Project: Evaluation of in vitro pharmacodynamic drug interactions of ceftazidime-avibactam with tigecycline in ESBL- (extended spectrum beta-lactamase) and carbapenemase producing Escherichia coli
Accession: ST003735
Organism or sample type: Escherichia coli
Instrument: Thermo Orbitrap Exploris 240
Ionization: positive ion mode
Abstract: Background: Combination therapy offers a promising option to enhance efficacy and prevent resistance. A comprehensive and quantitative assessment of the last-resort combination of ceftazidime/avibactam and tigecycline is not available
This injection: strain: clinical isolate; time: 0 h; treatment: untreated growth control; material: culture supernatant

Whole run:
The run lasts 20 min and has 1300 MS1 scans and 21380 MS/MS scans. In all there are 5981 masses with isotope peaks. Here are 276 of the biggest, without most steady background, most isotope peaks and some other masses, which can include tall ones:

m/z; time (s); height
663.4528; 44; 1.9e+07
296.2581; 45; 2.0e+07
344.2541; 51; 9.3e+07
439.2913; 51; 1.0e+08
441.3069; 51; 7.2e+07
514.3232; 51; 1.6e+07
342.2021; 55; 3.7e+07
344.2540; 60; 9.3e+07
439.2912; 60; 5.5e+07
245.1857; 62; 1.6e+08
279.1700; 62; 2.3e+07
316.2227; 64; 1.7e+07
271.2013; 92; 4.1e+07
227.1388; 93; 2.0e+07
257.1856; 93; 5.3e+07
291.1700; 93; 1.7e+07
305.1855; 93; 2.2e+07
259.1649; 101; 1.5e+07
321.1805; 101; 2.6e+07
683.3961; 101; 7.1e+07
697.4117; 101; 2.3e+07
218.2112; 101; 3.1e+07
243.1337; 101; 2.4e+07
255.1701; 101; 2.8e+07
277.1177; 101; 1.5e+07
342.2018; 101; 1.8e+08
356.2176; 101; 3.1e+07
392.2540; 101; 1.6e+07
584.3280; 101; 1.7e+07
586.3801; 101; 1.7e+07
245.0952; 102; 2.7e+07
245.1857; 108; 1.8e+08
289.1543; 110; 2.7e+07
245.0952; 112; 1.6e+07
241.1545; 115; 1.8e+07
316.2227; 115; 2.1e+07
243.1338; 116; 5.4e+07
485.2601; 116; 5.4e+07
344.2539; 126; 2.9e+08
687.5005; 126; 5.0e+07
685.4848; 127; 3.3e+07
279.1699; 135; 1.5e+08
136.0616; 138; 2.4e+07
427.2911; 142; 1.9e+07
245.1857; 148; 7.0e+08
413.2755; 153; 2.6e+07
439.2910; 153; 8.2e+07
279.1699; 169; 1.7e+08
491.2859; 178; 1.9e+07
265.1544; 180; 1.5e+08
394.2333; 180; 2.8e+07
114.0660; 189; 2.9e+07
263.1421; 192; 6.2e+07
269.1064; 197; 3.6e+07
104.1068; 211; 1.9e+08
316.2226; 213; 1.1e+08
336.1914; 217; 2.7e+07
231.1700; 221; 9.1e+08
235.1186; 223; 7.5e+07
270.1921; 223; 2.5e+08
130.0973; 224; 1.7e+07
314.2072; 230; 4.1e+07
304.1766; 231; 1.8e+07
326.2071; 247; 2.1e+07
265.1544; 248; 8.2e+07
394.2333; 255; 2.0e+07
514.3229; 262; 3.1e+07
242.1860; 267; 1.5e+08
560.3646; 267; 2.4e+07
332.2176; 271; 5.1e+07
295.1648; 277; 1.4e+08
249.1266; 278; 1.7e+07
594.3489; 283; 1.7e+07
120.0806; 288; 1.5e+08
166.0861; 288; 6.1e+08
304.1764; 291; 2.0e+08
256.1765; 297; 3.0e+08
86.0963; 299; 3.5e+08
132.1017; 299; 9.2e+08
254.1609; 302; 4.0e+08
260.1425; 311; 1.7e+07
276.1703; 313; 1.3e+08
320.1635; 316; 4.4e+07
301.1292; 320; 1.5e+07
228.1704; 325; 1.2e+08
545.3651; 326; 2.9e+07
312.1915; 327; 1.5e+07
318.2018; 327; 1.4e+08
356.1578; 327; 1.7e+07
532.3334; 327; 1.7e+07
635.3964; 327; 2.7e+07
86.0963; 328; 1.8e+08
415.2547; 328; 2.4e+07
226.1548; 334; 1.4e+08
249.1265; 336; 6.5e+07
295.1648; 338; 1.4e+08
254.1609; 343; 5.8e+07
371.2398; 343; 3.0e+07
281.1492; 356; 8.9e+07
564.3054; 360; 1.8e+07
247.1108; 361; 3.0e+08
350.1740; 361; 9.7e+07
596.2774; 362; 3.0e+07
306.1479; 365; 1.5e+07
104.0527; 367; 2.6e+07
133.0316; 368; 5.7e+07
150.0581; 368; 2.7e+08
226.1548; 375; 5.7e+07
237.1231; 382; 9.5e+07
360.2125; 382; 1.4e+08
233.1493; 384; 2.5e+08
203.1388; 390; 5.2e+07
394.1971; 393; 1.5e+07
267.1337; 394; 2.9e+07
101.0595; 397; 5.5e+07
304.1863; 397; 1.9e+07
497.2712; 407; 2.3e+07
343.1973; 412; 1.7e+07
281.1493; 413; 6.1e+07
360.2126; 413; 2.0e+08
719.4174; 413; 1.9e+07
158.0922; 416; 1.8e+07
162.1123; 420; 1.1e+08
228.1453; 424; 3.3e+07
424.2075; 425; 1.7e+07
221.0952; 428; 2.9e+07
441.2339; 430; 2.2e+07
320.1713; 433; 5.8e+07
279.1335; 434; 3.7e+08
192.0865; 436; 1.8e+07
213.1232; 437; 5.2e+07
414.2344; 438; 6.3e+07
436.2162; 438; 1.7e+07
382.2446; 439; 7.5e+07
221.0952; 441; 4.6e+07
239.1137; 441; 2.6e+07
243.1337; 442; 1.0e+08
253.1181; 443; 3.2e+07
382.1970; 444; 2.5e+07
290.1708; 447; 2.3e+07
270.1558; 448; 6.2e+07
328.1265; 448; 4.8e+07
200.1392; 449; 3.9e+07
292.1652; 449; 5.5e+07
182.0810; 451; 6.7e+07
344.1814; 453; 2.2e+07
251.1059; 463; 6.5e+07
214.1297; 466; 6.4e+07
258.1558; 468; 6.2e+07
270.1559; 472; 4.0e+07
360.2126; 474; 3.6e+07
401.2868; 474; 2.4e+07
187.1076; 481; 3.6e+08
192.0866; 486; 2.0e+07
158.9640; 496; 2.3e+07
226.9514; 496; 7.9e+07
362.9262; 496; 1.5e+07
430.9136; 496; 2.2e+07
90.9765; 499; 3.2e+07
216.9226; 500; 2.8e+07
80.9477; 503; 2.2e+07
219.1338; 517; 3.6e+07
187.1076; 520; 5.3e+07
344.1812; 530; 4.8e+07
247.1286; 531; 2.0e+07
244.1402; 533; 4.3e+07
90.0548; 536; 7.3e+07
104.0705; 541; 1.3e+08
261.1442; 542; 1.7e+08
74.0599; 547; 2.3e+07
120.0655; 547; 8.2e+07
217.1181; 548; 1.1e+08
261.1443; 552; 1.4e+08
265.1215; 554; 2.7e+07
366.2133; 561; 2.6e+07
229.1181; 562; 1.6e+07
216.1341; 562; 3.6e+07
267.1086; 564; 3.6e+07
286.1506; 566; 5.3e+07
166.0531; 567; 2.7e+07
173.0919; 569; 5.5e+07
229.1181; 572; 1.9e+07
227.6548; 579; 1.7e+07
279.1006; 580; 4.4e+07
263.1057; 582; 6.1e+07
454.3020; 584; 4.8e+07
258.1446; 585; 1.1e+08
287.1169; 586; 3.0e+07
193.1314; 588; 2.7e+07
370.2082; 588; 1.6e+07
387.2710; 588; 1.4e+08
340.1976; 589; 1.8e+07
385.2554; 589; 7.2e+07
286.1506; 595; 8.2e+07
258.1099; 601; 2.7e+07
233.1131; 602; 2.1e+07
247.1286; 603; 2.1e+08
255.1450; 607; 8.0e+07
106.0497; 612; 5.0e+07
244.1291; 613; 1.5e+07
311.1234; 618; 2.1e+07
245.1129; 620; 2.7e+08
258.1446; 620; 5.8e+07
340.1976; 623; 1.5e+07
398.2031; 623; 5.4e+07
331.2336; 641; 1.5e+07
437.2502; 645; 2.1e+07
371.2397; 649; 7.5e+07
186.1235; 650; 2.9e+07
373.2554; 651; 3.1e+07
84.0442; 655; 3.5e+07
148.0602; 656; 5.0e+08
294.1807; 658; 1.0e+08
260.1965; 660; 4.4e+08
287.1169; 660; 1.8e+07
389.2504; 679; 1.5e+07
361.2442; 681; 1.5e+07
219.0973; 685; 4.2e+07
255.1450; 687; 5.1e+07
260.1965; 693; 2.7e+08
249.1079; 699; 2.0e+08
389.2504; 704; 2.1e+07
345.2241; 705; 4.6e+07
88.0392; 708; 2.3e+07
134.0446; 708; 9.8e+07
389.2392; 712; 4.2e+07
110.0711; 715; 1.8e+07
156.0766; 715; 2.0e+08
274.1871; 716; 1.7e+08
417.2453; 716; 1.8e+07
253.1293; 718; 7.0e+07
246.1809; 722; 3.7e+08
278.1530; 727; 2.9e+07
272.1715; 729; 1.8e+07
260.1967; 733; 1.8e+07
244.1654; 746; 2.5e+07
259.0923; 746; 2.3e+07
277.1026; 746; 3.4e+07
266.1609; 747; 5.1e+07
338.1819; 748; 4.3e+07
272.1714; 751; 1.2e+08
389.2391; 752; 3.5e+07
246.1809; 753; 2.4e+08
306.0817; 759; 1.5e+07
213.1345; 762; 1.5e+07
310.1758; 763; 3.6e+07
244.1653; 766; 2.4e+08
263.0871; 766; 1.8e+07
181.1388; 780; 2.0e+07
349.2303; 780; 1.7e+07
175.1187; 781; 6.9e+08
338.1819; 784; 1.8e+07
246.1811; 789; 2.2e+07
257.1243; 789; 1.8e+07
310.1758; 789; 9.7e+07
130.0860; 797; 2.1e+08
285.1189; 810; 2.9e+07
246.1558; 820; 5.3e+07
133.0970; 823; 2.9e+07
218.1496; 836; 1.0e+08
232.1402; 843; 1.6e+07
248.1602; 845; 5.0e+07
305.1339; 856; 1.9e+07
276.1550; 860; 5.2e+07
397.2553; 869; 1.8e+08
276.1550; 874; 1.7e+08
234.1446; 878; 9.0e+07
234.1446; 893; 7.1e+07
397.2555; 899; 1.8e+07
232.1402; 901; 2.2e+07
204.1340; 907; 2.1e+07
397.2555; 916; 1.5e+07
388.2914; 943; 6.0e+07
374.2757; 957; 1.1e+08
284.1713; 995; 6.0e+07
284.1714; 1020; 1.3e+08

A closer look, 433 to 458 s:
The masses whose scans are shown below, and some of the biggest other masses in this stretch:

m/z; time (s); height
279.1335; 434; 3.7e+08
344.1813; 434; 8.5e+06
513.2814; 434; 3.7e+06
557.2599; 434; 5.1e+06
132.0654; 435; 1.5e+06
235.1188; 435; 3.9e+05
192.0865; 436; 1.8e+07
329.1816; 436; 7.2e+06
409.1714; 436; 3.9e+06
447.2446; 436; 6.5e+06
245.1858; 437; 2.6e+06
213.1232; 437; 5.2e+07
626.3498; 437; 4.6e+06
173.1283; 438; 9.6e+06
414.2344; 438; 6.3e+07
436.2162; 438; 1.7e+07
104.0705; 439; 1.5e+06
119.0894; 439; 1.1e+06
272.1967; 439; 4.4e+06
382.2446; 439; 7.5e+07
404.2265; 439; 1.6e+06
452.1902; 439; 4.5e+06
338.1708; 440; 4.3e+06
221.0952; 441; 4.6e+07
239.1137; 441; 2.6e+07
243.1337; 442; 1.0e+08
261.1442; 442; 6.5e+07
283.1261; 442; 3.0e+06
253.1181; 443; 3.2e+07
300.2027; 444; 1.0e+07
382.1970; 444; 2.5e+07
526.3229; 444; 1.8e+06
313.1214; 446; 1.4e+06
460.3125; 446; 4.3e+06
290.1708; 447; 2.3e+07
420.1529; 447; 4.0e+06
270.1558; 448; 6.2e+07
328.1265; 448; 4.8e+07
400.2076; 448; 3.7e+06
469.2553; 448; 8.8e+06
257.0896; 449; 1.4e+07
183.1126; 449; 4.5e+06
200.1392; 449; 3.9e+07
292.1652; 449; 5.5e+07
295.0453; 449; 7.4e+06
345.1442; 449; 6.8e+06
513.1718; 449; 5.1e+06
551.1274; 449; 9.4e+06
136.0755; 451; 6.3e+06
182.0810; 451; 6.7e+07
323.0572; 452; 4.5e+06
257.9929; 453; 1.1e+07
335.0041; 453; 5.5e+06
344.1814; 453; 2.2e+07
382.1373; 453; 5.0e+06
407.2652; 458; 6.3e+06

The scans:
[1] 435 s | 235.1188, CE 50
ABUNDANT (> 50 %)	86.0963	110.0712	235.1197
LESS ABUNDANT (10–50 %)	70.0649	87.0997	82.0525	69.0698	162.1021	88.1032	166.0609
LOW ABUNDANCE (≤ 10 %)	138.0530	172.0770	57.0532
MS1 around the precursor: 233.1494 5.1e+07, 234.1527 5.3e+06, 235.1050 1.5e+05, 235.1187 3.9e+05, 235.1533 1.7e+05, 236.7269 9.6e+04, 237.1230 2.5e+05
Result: Tentatively Cyclo(his-pro), O=C1C(Cc2cnc[nH]2)N=C(O)C2CCCN12 (C11H14N4O2, [M+H]+). Confidence 0.55. Likely class: Carboxylic acids and derivatives.
Chance of each structure for C11H14N4O2 [M+H]+:
  Cyclo(his-pro), O=C1C(Cc2cnc[nH]2)N=C(O)C2CCCN12, p=55%
  none of these, p=45%

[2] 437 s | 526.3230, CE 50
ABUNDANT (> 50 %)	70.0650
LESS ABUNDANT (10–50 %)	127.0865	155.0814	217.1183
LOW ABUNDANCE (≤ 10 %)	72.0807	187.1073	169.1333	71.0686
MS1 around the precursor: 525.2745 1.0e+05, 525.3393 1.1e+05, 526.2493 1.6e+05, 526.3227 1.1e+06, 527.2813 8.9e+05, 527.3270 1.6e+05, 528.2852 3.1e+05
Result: Tentative composition C25H44N5O7+. Confidence 0.75.

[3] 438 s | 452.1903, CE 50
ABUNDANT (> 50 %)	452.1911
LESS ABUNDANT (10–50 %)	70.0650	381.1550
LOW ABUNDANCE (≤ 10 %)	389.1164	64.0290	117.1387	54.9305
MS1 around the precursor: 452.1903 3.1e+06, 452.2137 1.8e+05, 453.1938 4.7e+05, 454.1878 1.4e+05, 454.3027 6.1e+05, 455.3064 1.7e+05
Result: [M+K]+ of C18H31N5O6; a weak lead is CC(N)C(=O)NC(C(=O)NCC(=O)N1CCCC1C(=O)NC(C)C(=O)O)C(C)C or something close to it. Confidence 0.50. Likely class: Polypeptides. This ion alone may not settle the call.

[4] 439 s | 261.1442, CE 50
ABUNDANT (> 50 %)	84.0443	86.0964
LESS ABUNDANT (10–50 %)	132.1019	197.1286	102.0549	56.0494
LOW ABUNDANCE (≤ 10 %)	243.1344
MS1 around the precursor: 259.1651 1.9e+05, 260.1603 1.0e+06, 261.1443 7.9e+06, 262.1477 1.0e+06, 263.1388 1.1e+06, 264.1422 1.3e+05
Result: Peaks explained: 132.1019 C6H14NO2+, 86.0964 C5H12N+, 84.0443 C4H6NO+. [M+H]+ of C11H20N2O5; a weak lead is Glu-Leu, CC(C)CC(NC(=O)C(N)CCC(=O)O)C(=O)O or something close to it. Confidence 0.52. Likely class: Carboxylic acids and derivatives.
Chance of each structure for C11H20N2O5 [M+H]+:
  Glu-Leu, CC(C)CC(NC(=O)C(N)CCC(=O)O)C(=O)O, p=45%
  glutamylisoleucine, CCC(C)C(NC(=O)C(N)CCC(=O)O)C(=O)O, p=4%
  none of these, p=51%

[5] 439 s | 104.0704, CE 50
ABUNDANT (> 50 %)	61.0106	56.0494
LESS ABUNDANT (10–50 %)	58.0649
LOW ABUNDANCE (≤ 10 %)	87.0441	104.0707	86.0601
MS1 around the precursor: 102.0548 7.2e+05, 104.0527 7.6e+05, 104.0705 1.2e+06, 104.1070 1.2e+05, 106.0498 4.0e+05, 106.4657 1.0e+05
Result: Peaks explained: 87.0441 C4H7O2+, 86.0601 C4H8NO+, 58.0649 C3H8N+, 56.0494 C3H6N+. C4H10NO2+; most likely C4H9NO2 as [M+H]+. No structure assigned. Confidence 0.86.
Chance of each structure for C4H9NO2 [M+H]+:
  (3-aminooxetan-3-yl)methanol, NC1(CO)COC1, p=11%
  none of these, p=89%

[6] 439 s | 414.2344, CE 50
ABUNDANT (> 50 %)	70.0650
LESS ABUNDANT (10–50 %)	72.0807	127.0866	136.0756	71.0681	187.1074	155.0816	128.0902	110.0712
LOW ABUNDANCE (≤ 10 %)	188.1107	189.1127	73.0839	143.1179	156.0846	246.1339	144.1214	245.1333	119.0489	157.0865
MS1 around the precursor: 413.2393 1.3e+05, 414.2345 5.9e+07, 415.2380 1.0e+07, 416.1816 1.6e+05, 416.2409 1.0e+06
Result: Comes out with scan 3, and the two masses fit one molecule, C18H31N5O6, as [M+K]+ there and [M+H]+ here. That would make the ion C18H32N5O6+.
Chance of each structure for C18H31N5O6 [M+H]+:
  CC(N)C(=O)NC(C(=O)NCC(=O)N1CCCC1C(=O)NC(C)C(=O)O)C(C)C, p=16%
  none of these, p=84%

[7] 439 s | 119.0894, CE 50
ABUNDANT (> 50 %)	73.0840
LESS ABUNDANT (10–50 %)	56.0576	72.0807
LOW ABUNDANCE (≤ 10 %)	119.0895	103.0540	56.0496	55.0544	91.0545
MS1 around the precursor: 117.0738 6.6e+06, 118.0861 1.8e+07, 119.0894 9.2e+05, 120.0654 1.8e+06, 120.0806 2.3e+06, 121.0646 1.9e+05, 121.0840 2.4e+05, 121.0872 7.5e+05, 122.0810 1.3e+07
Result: Mass differences fit CH2O2 to 73.0840.

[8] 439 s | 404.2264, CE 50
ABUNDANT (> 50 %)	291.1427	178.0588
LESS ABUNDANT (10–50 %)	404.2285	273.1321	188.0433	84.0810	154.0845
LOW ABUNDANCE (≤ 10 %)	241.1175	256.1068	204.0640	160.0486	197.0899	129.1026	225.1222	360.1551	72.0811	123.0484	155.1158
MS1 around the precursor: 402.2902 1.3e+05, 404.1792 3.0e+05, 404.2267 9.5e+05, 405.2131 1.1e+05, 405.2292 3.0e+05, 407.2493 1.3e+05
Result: [M+Na]+ of C18H31N5O4; a weak lead is CCC(C)C(NC(=O)C(Cc1cnc[nH]1)NC(=O)C(N)CC(C)C)C(=O)O or something close to it. Confidence 0.51. Likely class: Polypeptides.

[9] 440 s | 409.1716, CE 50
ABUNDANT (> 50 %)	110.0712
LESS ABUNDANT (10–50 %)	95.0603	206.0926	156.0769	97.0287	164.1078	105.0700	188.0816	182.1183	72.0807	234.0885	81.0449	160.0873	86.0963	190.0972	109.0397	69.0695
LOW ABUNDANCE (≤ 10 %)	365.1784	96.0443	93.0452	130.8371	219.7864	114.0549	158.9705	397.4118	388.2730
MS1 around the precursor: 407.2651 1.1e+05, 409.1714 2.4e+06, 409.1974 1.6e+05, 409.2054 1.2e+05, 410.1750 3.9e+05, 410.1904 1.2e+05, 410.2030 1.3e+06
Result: Candidate ion formulas, none certain: C18H25N4O7+, score 0.38. Mass differences fit C8H13NO5 to 206.0926. Fragments with one fitting formula: 156.0769 C6H10N3O2+, 110.0712 C5H8N3+, 105.0700 C8H9+, 97.0287 C5H5O2+, 95.0603 C5H7N2+. Possible markers: 110.0712 (histidine immonium).

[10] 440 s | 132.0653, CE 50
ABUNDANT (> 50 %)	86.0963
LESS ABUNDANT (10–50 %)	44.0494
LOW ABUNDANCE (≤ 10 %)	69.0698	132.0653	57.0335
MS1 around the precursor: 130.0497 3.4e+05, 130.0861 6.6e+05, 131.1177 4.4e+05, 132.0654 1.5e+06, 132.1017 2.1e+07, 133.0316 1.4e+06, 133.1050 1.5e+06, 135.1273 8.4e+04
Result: Assigned product ions: 57.0335 C3H5O+, 44.0494 C2H6N+. Ion formula C5H10NO3+; adduct and structure open. Much of the strong signal is not assigned to this ion. The spectrum may be mixed.

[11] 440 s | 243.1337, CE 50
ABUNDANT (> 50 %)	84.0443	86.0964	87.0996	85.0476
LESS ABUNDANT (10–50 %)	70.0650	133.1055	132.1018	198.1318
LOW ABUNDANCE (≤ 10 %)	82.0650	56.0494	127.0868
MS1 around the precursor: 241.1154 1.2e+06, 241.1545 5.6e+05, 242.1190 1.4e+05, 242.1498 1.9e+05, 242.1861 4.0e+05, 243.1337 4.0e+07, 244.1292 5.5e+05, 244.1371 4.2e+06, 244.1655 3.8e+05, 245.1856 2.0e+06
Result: Tentative composition C11H19N2O4+. Confidence 0.85. Likely class: Carboxylic acids and derivatives.

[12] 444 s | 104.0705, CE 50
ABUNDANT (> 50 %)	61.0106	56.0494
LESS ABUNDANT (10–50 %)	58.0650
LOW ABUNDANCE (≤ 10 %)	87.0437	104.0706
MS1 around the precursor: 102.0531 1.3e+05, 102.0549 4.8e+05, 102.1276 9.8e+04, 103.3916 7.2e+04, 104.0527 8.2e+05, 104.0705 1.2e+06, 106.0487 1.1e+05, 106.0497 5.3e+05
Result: Assigned ions: 87.0437 C4H7O2+, 58.0650 C3H8N+, 56.0494 C3H6N+. C4H10NO2+; most likely C4H9NO2 as [M+H]+. No structure assigned. Much of the strong signal is not assigned to this ion.

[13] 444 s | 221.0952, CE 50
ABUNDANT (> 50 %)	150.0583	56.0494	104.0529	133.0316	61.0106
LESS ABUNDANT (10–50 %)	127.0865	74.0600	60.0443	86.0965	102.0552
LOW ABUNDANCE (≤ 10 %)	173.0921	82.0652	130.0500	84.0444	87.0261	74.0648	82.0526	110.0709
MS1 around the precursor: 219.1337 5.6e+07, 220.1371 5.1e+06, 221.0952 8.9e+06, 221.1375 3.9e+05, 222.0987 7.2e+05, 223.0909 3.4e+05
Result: [M+H]+ of C8H16N2O3S; probably Alanyl-methionine, CSCCC(NC(=O)C(C)N)C(=O)O or a near isomer. Confidence 0.75. Likely class: Carboxylic acids and derivatives.

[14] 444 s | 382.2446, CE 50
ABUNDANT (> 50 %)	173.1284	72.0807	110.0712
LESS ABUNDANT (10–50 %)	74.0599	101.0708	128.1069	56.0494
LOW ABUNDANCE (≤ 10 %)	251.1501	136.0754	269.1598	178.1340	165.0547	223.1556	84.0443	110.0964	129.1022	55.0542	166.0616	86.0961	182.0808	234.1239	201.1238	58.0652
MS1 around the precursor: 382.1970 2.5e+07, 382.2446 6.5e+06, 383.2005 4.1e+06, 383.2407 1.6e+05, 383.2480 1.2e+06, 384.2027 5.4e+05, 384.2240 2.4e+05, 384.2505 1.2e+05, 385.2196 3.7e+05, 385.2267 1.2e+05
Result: Comes out with scan 8, and together they fit one molecule, C18H31N5O4, as [M+Na]+ there and [M+H]+ here. From this scan alone: Assigned product ions: 173.1284 C8H17N2O2+, 72.0807 C4H10N+. [M+H]+ of C18H31N5O4; a weak lead is CCC(C)C(N)C(=O)NC(Cc1cnc[nH]1)C(=O)NC(CC(C)C)C(=O)O or something close to it. Confidence 0.51. Likely class: Polypeptides. The spectrum may be mixed.

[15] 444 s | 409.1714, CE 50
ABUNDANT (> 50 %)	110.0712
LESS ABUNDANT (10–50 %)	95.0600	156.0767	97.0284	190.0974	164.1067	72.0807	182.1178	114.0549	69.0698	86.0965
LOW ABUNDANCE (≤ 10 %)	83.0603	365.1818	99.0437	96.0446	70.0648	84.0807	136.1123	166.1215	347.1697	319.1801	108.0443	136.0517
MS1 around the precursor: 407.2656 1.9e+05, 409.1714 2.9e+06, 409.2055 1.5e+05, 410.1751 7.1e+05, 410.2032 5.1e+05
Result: Candidate ion formulas, none certain: C18H25N4O7+, score 0.57. The first would be C18H24N4O7 as [M+H]+. Fragments with one fitting formula: 164.1067 C10H14NO+, 156.0767 C6H10N3O2+, 110.0712 C5H8N3+, 97.0284 C5H5O2+, 95.0600 C5H7N2+. Possible markers: 110.0712 (histidine immonium).

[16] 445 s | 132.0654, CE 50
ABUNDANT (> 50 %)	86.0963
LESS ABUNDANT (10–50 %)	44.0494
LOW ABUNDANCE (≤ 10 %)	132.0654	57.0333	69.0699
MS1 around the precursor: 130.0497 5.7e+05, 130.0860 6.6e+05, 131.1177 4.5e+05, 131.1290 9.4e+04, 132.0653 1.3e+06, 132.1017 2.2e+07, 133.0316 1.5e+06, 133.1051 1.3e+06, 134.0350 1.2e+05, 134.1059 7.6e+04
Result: Ion formula C5H10NO3+; adduct and structure open. Much of the strong signal is not assigned to this ion. The spectrum may be mixed.

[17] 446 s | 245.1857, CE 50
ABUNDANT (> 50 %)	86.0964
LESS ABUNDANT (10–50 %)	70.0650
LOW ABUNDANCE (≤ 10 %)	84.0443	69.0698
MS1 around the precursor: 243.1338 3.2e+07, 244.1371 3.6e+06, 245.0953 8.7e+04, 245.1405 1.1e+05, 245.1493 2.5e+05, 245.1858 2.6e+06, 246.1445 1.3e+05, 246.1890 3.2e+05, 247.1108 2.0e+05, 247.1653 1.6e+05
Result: Peaks explained: 86.0964 C5H12N+, 70.0650 C4H8N+. [M+H]+ of C12H24N2O3; a weak lead is H-Leu-Ile-OH, CCC(C)C(NC(=O)C(N)CC(C)C)C(=O)O or something close to it. Confidence 0.56. Likely class: Carboxylic acids and derivatives.

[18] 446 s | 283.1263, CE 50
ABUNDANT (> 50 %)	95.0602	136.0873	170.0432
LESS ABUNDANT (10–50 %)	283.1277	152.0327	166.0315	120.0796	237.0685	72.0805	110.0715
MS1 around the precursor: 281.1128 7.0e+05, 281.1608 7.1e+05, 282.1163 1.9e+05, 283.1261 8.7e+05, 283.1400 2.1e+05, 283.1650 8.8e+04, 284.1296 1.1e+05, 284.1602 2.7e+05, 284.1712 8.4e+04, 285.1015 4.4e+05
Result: C11H20N2NaO5+; most likely C11H20N2O5 as [M+Na]+. No structure assigned. Confidence 0.93. Likely class: Carboxylic acids and derivatives. This scan alone may not settle the call.

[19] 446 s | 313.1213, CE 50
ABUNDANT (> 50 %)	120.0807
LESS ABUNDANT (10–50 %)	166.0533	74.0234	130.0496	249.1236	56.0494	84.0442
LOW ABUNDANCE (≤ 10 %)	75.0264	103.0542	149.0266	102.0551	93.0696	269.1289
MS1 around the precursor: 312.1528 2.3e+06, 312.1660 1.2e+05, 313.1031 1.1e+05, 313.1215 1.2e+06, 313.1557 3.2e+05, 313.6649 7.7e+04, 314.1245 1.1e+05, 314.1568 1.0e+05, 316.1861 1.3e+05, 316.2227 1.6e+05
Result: Fragments: 166.0533 C5H12NO3S+, 120.0807 C8H10N+. [M+H]+ of C14H20N2O4S; a weak lead is CS(=O)CCC(NC(=O)C(N)Cc1ccccc1)C(=O)O or something close to it. Confidence 0.52. Likely class: Carboxylic acids and derivatives.

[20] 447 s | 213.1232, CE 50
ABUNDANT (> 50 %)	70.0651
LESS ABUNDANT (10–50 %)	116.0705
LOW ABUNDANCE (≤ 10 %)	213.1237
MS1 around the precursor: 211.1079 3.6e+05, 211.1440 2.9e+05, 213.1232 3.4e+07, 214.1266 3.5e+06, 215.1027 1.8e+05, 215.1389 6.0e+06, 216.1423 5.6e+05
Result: Fragments: 116.0705 C5H10NO2+, 70.0651 C4H8N+. [M+H]+ of C10H16N2O3; a weak lead is Pro-Pro, O=C(O)C1CCCN1C(=O)C1CCCN1 or something close to it. Confidence 0.60. Likely class: Carboxylic acids and derivatives.

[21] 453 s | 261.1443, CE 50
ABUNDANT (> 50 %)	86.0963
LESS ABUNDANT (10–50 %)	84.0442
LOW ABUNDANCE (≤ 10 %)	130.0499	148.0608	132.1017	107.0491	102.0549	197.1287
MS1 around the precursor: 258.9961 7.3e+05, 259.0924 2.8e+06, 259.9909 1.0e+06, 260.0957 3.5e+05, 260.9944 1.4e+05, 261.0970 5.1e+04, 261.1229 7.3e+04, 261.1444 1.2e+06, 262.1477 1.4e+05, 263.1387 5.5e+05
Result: Assigned product ions: 130.0499 C5H8NO3+, 86.0963 C5H12N+, 84.0442 C4H6NO+. [M+H]+ of C11H20N2O5; probably Leu-Glu, CC(C)CC(N)C(=O)NC(CCC(=O)O)C(=O)O or a near isomer. Confidence 0.87. Likely class: Carboxylic acids and derivatives.

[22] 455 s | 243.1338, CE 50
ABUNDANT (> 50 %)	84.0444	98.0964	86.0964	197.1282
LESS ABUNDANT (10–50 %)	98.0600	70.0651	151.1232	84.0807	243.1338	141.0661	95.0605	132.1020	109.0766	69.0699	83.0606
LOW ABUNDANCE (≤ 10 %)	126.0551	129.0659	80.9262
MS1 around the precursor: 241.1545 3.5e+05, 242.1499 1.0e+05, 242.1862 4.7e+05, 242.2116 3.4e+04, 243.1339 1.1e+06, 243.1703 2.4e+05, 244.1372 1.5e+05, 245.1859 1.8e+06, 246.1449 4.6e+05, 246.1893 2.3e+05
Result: C11H19N2O4+; most likely C11H18N2O4 as [M+H]+. No structure assigned. Confidence 0.90. Likely class: Carboxylic acids and derivatives. This scan alone may not settle the call.

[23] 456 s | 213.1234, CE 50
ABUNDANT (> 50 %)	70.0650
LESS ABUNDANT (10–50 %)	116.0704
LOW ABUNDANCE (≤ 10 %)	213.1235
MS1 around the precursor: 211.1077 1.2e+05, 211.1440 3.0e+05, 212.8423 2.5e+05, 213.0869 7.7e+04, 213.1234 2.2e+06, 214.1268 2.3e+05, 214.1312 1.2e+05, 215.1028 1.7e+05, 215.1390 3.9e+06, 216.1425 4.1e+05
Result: [M+H]+ of C10H16N2O3; a weak lead is Pro-Pro, O=C(O)C1CCCN1C(=O)C1CCCN1 or something close to it. Confidence 0.68.

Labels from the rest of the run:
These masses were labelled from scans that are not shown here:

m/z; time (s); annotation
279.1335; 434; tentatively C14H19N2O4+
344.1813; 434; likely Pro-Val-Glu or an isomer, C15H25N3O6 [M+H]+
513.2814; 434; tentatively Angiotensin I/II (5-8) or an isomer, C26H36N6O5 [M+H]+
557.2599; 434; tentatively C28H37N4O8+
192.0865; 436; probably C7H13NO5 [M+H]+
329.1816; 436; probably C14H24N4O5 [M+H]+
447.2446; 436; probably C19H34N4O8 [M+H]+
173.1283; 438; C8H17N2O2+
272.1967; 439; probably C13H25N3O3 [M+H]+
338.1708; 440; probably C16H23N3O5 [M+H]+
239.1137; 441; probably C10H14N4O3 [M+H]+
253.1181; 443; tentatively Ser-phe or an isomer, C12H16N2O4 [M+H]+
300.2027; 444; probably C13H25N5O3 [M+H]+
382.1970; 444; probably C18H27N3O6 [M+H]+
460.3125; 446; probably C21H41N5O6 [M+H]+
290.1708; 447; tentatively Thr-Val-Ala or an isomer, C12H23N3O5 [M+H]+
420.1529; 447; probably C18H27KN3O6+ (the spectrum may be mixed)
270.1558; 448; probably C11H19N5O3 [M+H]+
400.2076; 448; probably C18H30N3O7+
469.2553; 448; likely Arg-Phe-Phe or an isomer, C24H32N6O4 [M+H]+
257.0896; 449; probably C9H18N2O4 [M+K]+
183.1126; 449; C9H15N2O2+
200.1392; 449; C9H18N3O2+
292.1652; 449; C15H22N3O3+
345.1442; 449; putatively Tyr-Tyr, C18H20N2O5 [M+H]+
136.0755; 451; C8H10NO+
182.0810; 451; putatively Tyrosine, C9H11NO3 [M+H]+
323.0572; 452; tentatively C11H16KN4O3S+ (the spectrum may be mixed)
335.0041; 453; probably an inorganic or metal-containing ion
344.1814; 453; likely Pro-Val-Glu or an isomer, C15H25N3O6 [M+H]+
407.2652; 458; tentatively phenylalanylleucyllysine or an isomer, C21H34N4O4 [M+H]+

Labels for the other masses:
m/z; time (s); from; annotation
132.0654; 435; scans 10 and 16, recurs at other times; probably C5H10NO3+ (the spectrum may be mixed) (perhaps background, or a peak's tail)
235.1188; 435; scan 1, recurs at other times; tentatively Cyclo(his-pro), C11H14N4O2 [M+H]+ (perhaps background, or a peak's tail)
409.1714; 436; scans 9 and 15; no label
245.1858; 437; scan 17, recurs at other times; tentatively H-Leu-Ile-OH or an isomer, C12H24N2O3 [M+H]+ (perhaps background, or a peak's tail)
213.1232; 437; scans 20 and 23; tentatively Pro-Pro or an isomer, C10H16N2O3 [M+H]+
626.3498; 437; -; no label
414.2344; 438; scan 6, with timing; probably [M+H]+ of the molecule that gives 452.1902 (C18H31N5O6)
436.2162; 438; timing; probably [M+Na]+ of the molecule that gives 452.1902 (C18H31N5O6)
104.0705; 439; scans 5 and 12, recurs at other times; probably C4H9NO2 [M+H]+ (perhaps background, or a peak's tail)
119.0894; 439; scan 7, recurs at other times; no label (perhaps background, or a peak's tail)
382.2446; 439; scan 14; tentatively CCC(C)C(N)C(=O)NC(Cc1cnc[nH]1)C(=O)NC(CC(C)C)C(=O)O or an isomer, C18H31N5O4 [M+H]+ (the spectrum may be mixed)
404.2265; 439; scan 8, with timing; tentatively CCC(C)C(NC(=O)C(Cc1cnc[nH]1)NC(=O)C(N)CC(C)C)C(=O)O or an isomer, C18H31N5O4 [M+Na]+, though it may just be [M+Na]+ of the molecule that gives 382.2446 (C18H31N5O4)
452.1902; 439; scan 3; tentatively CC(N)C(=O)NC(C(=O)NCC(=O)N1CCCC1C(=O)NC(C)C(=O)O)C(C)C or an isomer, C18H31N5O6 [M+K]+
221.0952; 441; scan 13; likely Alanyl-methionine or an isomer, C8H16N2O3S [M+H]+
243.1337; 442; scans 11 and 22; probably C11H18N2O4 [M+H]+
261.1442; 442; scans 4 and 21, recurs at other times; likely Leu-Glu or an isomer, C11H20N2O5 [M+H]+ (perhaps background, or a peak's tail)
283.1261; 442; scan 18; probably C11H20N2O5 [M+Na]+
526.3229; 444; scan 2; tentatively C25H44N5O7+
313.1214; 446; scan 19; tentatively CS(=O)CCC(NC(=O)C(N)Cc1ccccc1)C(=O)O or an isomer, C14H20N2O4S [M+H]+
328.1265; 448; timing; probably [M+K]+ of the molecule that gives 290.1708 (tentatively Thr-Val-Ala or an isomer)
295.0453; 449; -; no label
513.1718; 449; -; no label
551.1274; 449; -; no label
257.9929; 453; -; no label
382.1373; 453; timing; probably [M+K]+ of the molecule that gives 344.1814 (likely Pro-Val-Glu or an isomer)

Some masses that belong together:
- At 439 s, 3 masses probably come from one molecule, tentatively CC(N)C(=O)NC(C(=O)NCC(=O)N1CCCC1C(=O)NC(C)C(=O)O)C(C)C or an isomer (C18H31N5O6): 452.1902 [M+K]+, 414.2344 [M+H]+ and 436.2162 [M+Na]+.
- At 447 s, 2 masses probably come from one molecule, tentatively Thr-Val-Ala or an isomer (C12H23N3O5): 290.1708 [M+H]+ and 328.1265 [M+K]+.
- At 453 s, 2 masses probably come from one molecule, likely Pro-Val-Glu or an isomer (C15H25N3O6): 344.1814 [M+H]+ and 382.1373 [M+K]+.